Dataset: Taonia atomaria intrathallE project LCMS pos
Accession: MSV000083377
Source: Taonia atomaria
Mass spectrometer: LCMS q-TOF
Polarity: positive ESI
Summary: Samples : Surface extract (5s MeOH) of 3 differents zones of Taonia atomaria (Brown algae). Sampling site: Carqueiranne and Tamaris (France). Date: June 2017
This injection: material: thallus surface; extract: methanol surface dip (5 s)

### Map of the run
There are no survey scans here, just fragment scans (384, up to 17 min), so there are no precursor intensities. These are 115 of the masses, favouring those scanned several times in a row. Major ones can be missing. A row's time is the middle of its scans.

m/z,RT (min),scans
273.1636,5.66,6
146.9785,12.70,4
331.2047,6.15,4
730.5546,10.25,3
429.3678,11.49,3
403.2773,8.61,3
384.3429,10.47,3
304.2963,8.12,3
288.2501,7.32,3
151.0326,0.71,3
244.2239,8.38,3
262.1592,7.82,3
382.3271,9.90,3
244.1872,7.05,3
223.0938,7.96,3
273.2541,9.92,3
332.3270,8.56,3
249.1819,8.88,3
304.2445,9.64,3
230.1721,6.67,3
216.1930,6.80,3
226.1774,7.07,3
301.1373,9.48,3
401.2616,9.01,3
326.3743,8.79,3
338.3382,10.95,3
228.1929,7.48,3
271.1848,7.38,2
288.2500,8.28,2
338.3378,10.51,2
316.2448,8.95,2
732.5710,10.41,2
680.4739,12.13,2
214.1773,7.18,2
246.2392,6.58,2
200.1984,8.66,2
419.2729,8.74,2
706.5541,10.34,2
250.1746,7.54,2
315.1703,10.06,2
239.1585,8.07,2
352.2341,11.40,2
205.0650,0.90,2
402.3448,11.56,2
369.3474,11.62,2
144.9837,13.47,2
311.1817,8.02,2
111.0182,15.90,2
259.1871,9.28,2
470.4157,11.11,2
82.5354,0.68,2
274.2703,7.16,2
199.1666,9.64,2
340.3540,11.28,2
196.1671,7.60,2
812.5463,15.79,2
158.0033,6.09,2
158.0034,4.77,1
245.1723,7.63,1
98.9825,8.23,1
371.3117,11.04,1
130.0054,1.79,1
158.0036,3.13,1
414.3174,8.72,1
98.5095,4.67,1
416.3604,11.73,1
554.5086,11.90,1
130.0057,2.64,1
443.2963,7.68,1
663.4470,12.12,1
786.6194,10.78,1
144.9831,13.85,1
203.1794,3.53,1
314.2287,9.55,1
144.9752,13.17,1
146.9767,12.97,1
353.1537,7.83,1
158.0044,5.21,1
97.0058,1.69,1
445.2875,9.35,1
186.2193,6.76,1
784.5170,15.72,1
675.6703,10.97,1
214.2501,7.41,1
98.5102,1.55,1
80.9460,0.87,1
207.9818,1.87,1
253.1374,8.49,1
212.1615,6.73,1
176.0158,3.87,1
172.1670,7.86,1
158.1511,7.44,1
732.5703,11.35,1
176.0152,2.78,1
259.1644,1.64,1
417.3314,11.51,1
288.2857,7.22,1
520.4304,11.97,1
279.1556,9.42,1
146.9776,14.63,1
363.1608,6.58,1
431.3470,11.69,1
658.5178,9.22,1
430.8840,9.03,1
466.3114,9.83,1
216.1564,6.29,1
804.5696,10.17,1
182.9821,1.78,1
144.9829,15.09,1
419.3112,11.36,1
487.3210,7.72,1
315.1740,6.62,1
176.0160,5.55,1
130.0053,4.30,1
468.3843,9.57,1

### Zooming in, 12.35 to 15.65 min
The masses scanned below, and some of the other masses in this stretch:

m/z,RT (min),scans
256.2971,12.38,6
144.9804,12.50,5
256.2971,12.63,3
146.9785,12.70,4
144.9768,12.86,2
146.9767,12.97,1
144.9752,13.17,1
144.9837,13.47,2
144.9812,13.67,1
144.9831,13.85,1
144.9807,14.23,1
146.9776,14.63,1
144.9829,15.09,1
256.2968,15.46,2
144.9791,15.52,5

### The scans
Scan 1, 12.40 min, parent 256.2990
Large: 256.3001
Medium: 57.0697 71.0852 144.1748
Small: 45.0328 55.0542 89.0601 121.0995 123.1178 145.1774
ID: Ion formula C17H38N+; adduct and structure open.
Fragment ions: 256.3001 C17H38N+ (precursor); 144.1748 C9H22N+; 71.0852 C5H11+; 57.0697 C4H9+; 55.0542 C4H7+

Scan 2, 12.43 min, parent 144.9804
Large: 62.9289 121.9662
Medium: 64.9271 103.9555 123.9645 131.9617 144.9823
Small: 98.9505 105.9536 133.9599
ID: Likely inorganic or metal-containing ion.

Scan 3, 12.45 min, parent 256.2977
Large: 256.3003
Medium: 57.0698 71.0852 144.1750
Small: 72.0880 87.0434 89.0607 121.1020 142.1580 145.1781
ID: Best ion formula, uncertain: C17H38N+.
Fragment ions: 256.3003 C17H38N+ (precursor); 144.1750 C9H22N+; 71.0852 C5H11+; 57.0698 C4H9+

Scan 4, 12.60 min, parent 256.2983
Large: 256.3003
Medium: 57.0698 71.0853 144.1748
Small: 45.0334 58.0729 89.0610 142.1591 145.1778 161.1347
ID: Ion formula C17H38N+; adduct and structure open.
Fragment ions: 256.3003 C17H38N+ (precursor); 144.1748 C9H22N+; 71.0853 C5H11+; 57.0698 C4H9+

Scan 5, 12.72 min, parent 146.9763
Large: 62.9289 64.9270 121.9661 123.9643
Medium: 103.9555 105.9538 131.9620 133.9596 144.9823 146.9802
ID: Likely inorganic or metal-containing ion.

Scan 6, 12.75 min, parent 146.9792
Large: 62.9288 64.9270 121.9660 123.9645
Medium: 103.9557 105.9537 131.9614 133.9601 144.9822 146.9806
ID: Likely inorganic or metal-containing ion.

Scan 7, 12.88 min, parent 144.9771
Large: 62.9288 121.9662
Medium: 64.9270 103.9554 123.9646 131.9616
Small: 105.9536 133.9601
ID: Likely inorganic or metal-containing ion.

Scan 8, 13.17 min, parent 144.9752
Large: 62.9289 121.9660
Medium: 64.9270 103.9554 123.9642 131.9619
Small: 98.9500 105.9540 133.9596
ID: Likely inorganic or metal-containing ion.

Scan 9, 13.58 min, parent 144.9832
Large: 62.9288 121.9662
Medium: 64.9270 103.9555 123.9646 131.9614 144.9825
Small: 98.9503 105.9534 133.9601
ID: Likely inorganic or metal-containing ion.

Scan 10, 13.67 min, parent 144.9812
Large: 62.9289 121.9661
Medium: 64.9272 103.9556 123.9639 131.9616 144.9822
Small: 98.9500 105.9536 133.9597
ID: Likely inorganic or metal-containing ion.

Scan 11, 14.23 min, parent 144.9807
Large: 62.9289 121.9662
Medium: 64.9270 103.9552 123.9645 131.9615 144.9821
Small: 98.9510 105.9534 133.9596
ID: Likely inorganic or metal-containing ion.

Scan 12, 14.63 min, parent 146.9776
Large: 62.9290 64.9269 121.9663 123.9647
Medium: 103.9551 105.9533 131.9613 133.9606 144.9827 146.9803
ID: Likely inorganic or metal-containing ion.

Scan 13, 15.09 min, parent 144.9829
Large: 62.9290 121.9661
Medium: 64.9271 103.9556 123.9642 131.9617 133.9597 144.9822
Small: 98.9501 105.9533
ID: Likely inorganic or metal-containing ion.

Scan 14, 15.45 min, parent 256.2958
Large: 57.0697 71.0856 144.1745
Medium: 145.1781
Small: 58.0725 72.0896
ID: Best ion formula, uncertain: C17H38N+.
Fragment ions: 144.1745 C9H22N+; 71.0856 C5H11+; 57.0697 C4H9+

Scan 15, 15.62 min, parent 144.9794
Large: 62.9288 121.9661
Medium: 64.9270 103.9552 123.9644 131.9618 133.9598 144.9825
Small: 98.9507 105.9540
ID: Likely inorganic or metal-containing ion.

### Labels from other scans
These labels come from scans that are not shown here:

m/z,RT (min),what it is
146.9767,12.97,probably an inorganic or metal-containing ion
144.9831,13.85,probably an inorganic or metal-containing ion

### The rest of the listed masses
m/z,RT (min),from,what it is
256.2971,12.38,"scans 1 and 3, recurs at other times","C17H38N+ (perhaps background, or a peak's tail)"
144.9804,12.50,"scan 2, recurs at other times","probably an inorganic or metal-containing ion (perhaps background, or a peak's tail)"
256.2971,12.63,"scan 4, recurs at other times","C17H38N+ (perhaps background, or a peak's tail)"
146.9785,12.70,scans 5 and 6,probably an inorganic or metal-containing ion
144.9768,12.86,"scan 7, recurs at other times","probably an inorganic or metal-containing ion (perhaps background, or a peak's tail)"
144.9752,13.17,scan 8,probably an inorganic or metal-containing ion
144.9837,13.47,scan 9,probably an inorganic or metal-containing ion
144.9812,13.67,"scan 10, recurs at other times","probably an inorganic or metal-containing ion (perhaps background, or a peak's tail)"
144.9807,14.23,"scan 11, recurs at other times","probably an inorganic or metal-containing ion (perhaps background, or a peak's tail)"
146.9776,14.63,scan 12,probably an inorganic or metal-containing ion
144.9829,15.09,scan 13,probably an inorganic or metal-containing ion
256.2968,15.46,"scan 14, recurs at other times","tentatively C17H38N+ (perhaps background, or a peak's tail)"
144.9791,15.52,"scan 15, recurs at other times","probably an inorganic or metal-containing ion (perhaps background, or a peak's tail)"